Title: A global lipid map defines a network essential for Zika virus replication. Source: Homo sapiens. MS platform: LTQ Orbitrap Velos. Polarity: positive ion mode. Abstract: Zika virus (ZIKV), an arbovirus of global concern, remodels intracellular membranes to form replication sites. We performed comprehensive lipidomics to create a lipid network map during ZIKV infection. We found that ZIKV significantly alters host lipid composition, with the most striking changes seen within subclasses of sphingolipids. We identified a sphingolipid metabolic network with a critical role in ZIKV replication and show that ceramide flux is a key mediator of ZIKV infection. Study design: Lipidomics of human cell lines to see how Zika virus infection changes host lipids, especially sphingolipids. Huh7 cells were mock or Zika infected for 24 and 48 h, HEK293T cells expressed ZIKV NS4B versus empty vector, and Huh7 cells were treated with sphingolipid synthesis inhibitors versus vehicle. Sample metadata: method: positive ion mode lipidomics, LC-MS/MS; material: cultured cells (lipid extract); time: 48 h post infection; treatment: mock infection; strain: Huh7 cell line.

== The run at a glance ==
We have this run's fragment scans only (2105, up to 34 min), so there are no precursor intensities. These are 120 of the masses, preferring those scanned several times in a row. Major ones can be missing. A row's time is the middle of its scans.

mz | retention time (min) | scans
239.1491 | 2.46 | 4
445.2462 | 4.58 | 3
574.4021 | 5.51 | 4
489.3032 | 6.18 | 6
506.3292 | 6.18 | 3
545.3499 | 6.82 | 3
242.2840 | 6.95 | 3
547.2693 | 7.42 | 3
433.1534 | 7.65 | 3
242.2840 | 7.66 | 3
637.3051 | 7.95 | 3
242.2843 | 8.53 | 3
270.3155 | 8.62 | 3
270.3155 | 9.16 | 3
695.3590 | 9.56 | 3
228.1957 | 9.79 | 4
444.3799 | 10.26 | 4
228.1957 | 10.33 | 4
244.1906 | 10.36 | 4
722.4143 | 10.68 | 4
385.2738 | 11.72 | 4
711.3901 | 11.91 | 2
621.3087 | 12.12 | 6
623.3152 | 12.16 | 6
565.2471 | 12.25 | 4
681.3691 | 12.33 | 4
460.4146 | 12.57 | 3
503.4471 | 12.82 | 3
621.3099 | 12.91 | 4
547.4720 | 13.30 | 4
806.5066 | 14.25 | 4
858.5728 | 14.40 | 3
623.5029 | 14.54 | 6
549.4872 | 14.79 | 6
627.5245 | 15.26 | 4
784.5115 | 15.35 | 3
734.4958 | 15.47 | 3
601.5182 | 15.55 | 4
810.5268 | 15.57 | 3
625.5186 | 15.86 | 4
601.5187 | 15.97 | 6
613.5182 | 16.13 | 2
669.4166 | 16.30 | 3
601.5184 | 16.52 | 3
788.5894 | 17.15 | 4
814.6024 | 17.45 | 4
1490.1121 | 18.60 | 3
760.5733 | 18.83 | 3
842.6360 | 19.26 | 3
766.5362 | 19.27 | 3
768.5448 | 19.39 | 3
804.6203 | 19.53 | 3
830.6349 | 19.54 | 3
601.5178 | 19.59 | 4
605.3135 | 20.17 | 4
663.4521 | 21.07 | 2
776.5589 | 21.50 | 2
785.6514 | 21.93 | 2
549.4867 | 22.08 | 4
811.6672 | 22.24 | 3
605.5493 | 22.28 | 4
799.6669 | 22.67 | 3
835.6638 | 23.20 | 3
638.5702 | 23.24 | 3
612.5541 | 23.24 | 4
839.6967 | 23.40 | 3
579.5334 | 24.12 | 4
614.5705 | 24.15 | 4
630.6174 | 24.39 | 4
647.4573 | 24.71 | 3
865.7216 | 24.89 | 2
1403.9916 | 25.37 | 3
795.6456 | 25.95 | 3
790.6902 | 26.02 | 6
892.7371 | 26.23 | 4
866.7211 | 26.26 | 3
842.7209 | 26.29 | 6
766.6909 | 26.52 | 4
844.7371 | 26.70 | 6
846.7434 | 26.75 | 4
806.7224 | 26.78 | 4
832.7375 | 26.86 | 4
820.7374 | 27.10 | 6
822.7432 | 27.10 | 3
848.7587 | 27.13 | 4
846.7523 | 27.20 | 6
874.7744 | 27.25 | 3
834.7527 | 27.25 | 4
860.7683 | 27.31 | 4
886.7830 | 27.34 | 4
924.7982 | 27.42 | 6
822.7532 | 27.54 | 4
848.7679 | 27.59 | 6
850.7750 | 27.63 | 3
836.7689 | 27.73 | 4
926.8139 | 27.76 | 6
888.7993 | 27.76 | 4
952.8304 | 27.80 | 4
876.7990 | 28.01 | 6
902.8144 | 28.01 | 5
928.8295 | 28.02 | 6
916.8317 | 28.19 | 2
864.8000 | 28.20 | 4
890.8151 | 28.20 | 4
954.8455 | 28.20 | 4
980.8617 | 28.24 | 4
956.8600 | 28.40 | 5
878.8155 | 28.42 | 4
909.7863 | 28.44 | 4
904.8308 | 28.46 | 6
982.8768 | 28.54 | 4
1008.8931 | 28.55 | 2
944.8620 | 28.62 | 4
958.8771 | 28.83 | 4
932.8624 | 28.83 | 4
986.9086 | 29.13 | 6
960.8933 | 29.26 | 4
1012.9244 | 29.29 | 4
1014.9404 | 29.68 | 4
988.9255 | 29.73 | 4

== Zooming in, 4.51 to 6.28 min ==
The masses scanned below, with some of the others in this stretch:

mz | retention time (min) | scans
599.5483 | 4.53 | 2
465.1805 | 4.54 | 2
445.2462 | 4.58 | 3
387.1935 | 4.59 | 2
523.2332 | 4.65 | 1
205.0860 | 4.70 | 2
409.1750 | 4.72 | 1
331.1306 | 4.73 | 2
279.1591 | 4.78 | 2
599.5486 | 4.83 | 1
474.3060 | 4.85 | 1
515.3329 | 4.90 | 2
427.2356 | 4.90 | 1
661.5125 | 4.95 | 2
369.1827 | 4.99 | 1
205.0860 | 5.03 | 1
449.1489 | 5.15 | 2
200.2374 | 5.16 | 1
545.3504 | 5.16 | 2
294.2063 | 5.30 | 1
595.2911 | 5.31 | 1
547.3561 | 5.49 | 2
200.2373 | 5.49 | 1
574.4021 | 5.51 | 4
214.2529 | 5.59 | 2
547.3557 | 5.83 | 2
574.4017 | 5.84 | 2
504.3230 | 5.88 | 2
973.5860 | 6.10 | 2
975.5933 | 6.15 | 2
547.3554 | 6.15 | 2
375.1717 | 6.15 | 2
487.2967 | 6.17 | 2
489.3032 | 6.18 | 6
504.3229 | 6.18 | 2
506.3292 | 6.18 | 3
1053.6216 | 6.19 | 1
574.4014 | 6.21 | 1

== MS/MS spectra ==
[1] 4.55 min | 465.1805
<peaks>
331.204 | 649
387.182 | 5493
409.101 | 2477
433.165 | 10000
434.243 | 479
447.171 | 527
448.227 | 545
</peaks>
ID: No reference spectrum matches. Tentative formulas, best first: C29H25N2O4+ 0.85. The first would be C29H24N2O4 as [M+H]+.

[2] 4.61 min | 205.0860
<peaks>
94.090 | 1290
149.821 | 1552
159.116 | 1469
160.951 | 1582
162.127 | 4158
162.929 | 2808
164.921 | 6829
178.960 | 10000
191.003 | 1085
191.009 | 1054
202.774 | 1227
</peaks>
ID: Likely inorganic or metal-containing ion.

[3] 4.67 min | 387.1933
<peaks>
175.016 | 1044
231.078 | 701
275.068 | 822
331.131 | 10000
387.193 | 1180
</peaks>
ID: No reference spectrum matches. Tentative formulas, best first: C19H32O6P+ 0.12. Neutral losses: C4H8 to 331.131.

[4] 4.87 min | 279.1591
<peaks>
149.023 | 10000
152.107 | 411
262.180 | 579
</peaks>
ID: Likely formula C16H22O4 ([M+H]+, ion C16H23O4+). This scan alone may not settle the call.
Possible structures for C16H22O4 [M+H]+ (probability): 29% Dibutyl phthalate, CCCCOC(=O)c1ccccc1C(=O)OCCCC; 8% Diisobutyl phthalate, CC(C)COC(=O)c1ccccc1C(=O)OCC(C)C; 5% Octyl hydrogen phthalate, CCCCCCCCOC(=O)c1ccccc1C(=O)O; 3% Butyl isobutyl phthalate, CCCCOC(=O)c1ccccc1C(=O)OCC(C)C; 55% other
Assigned peaks: 149.023 = C8H5O3+

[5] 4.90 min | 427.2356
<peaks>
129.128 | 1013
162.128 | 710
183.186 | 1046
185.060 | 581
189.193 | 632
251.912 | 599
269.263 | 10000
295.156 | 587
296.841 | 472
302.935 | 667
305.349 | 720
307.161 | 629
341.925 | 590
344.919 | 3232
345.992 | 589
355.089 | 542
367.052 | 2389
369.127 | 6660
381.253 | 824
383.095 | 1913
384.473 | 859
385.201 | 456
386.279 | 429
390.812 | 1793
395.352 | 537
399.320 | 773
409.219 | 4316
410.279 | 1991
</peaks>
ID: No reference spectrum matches. No formula scored well. By mass alone: 162.128 C11H16N+, 129.128 C8H17O+.

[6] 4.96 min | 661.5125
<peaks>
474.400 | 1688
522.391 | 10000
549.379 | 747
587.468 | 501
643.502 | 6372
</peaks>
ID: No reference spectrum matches. No formula scored well. Neutral losses: H2O to 643.502.

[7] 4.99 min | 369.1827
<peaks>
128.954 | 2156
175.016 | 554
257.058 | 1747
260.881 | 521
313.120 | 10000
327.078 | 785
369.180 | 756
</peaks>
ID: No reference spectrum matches. Tentative formulas, best first: C19H30O5P+ 0.22. Neutral losses: C4H8 to 313.120.

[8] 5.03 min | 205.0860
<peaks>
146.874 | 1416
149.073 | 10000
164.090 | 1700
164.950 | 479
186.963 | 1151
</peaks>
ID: Likely inorganic or metal-containing ion. This scan alone may not settle the call.

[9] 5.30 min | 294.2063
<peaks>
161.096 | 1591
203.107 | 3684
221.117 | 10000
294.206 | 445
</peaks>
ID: Likely formula C17H24O3 ([M+NH4]+, ion C17H28NO3+). Likely class: Benzene and substituted derivatives.
Assigned peaks: 161.096 = C11H13O+; 221.117 = C13H17O3+ (C4H11N lost); 294.206 = precursor

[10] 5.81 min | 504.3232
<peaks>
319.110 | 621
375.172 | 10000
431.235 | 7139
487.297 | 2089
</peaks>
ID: Tentative composition C29H47NO4P+.
Possible structures for C29H43O4P [M+NH4]+ (probability): 47% CC(C)(C)c1cc2c(c(C(C)(C)C)c1)OP(=O)(O)Oc1c(cc(C(C)(C)C)cc1C(C)(C)C)C2; 53% other
Assigned peaks: 319.110 = C17H20O4P+; 375.172 = C21H28O4P+; 431.235 = C25H36O4P+ (C4H11N lost); 487.297 = C29H44O4P+ (NH3 lost)

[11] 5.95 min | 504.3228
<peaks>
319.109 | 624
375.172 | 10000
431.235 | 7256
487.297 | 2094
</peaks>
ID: Tentative composition C29H47NO4P+.
Possible structures for C29H43O4P [M+NH4]+ (probability): 47% CC(C)(C)c1cc2c(c(C(C)(C)C)c1)OP(=O)(O)Oc1c(cc(C(C)(C)C)cc1C(C)(C)C)C2; 53% other
Assigned peaks: 319.109 = C17H20O4P+; 375.172 = C21H28O4P+; 431.235 = C25H36O4P+ (C4H11N lost); 487.297 = C29H44O4P+ (NH3 lost)

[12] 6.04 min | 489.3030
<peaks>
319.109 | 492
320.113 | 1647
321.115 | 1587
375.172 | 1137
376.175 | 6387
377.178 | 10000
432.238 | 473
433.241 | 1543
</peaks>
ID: Tentative composition C29H44O4P+. The selected precursor is its M+2 isotope peak.

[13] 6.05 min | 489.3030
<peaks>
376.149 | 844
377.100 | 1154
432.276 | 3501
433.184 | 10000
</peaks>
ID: Tentative composition C29H44O4P+. The selected precursor is its M+2 isotope peak.

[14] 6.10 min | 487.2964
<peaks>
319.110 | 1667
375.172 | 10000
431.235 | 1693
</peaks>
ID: [M+H]+ of C29H43O4P; best candidate, uncertain: CC(C)(C)c1cc2c(c(C(C)(C)C)c1)OP(=O)(O)Oc1c(cc(C(C)(C)C)cc1C(C)(C)C)C2. Likely class: Organic phosphoric acids and derivatives.
Possible structures for C29H43O4P [M+H]+ (probability): 53% CC(C)(C)c1cc2c(c(C(C)(C)C)c1)OP(=O)(O)Oc1c(cc(C(C)(C)C)cc1C(C)(C)C)C2; 4% CC(C)(C)c1ccc2c(C(C)(C)C)c1Cc1c(C(C)(C)C)ccc(c1C(C)(C)C)OP(=O)(O)O2; 4% COP1(=O)Oc2c(cc(C(C)(C)C)cc2C(C)(C)C)-c2cc(C(C)(C)C)cc(C(C)(C)C)c2O1; 4% CC(C)(C)c1cc2c(c(C(C)(C)C)c1)Cc1c(cc(C(C)(C)C)cc1C(C)(C)C)OP(=O)(O)O2; 35% other
Assigned peaks: 319.110 = C17H20O4P+; 375.172 = C21H28O4P+; 431.235 = C25H36O4P+ (C4H8 lost)

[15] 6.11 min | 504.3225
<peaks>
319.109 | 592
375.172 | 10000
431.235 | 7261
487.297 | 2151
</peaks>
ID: Tentative composition C29H47NO4P+.
Possible structures for C29H43O4P [M+NH4]+ (probability): 47% CC(C)(C)c1cc2c(c(C(C)(C)C)c1)OP(=O)(O)Oc1c(cc(C(C)(C)C)cc1C(C)(C)C)C2; 53% other
Assigned peaks: 319.109 = C17H20O4P+; 375.172 = C21H28O4P+; 431.235 = C25H36O4P+ (C4H11N lost); 487.297 = C29H44O4P+ (NH3 lost)

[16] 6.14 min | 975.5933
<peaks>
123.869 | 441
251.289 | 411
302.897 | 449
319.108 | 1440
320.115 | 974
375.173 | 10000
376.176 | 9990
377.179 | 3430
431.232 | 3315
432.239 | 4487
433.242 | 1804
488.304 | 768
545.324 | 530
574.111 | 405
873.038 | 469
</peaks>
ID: Tentative composition C58H87O8P2+. The selected precursor is its M+2 isotope peak.

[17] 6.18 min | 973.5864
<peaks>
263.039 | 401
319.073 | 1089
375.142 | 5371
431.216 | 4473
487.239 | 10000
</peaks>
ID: Tentative composition C58H87O8P2+. This scan alone may not settle the call.
Assigned peaks: 319.073 = C16H16O5P+

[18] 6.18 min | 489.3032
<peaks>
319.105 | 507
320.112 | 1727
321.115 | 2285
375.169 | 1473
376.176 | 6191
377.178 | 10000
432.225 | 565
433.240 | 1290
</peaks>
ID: Tentative composition C29H44O4P+. The selected precursor is its M+2 isotope peak.

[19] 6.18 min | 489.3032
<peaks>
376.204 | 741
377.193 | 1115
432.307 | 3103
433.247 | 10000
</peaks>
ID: Tentative composition C29H44O4P+. The selected precursor is its M+2 isotope peak.

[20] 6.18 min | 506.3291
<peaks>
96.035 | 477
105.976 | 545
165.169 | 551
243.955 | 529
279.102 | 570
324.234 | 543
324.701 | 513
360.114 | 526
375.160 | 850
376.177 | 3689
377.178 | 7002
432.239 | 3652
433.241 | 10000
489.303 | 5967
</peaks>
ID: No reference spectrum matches. Tentative formulas, best first: C29H48NO4S+ 0.54. Under C29H48NO4S+: fragments: 489.303 C29H45O4S+, 433.241 C25H37O4S+, 377.178 C21H29O4S+, 324.234 C19H34NOS+. Neutral losses: NH3 to 489.303.

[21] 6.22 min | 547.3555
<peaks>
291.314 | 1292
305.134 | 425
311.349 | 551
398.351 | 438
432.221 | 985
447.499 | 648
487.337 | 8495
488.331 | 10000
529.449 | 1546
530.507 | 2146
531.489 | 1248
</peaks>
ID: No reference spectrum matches. Tentative formulas, best first: C31H51N2O4S+ 0.25. Neutral losses: C2H4O2 to 487.337.

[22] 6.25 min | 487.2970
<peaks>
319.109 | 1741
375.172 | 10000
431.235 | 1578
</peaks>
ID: [M+H]+ of C29H43O4P; best candidate, uncertain: CC(C)(C)c1cc2c(c(C(C)(C)C)c1)OP(=O)(O)Oc1c(cc(C(C)(C)C)cc1C(C)(C)C)C2.
Possible structures for C29H43O4P [M+H]+ (probability): 54% CC(C)(C)c1cc2c(c(C(C)(C)C)c1)OP(=O)(O)Oc1c(cc(C(C)(C)C)cc1C(C)(C)C)C2; 4% CC(C)(C)c1ccc2c(C(C)(C)C)c1Cc1c(C(C)(C)C)ccc(c1C(C)(C)C)OP(=O)(O)O2; 4% COP1(=O)Oc2c(cc(C(C)(C)C)cc2C(C)(C)C)-c2cc(C(C)(C)C)cc(C(C)(C)C)c2O1; 4% CC(C)(C)c1cc2c(c(C(C)(C)C)c1)Cc1c(cc(C(C)(C)C)cc1C(C)(C)C)OP(=O)(O)O2; 34% other
Assigned peaks: 319.109 = C17H20O4P+; 375.172 = C21H28O4P+; 431.235 = C25H36O4P+ (C4H8 lost)

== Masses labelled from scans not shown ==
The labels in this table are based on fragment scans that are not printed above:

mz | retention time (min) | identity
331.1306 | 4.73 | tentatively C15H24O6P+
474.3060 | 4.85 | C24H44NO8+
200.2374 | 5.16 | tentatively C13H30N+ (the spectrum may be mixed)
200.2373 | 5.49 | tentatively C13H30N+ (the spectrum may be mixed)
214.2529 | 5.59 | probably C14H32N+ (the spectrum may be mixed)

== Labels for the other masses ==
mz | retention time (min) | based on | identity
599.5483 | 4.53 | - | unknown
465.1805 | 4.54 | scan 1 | unknown
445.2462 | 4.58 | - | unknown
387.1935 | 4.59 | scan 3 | unknown
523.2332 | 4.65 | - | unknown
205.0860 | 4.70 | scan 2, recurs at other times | probably an inorganic or metal-containing ion (perhaps background, or a peak's tail)
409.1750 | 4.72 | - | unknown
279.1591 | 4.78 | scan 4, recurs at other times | probably C16H22O4 [M+H]+ (perhaps background, or a peak's tail)
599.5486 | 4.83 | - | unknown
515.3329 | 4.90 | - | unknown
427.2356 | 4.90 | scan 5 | unknown
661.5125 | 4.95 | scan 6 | unknown
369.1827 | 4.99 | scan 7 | unknown
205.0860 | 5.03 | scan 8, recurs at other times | probably an inorganic or metal-containing ion (perhaps background, or a peak's tail)
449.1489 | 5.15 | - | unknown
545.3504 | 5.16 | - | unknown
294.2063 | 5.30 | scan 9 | probably C17H24O3 [M+NH4]+
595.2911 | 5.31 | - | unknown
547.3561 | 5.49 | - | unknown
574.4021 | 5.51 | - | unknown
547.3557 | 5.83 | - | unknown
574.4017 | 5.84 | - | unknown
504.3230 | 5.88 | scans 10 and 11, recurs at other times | tentatively C29H47NO4P+ (perhaps background, or a peak's tail)
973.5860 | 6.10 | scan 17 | tentatively C58H87O8P2+
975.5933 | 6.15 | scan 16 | perhaps an isotope peak of C58H87O8P2+
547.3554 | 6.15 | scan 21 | unknown
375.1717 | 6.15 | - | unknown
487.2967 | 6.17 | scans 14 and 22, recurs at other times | tentatively CC(C)(C)c1cc2c(c(C(C)(C)C)c1)OP(=O)(O)Oc1c(cc(C(C)(C)C)cc1C(C)(C)C)C2, C29H43O4P [M+H]+, usually a lab contaminant (perhaps background, or a peak's tail)
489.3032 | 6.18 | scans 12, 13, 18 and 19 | perhaps an isotope peak of C29H44O4P+
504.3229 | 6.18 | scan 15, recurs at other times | tentatively C29H47NO4P+ (perhaps background, or a peak's tail)
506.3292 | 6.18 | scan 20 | unknown
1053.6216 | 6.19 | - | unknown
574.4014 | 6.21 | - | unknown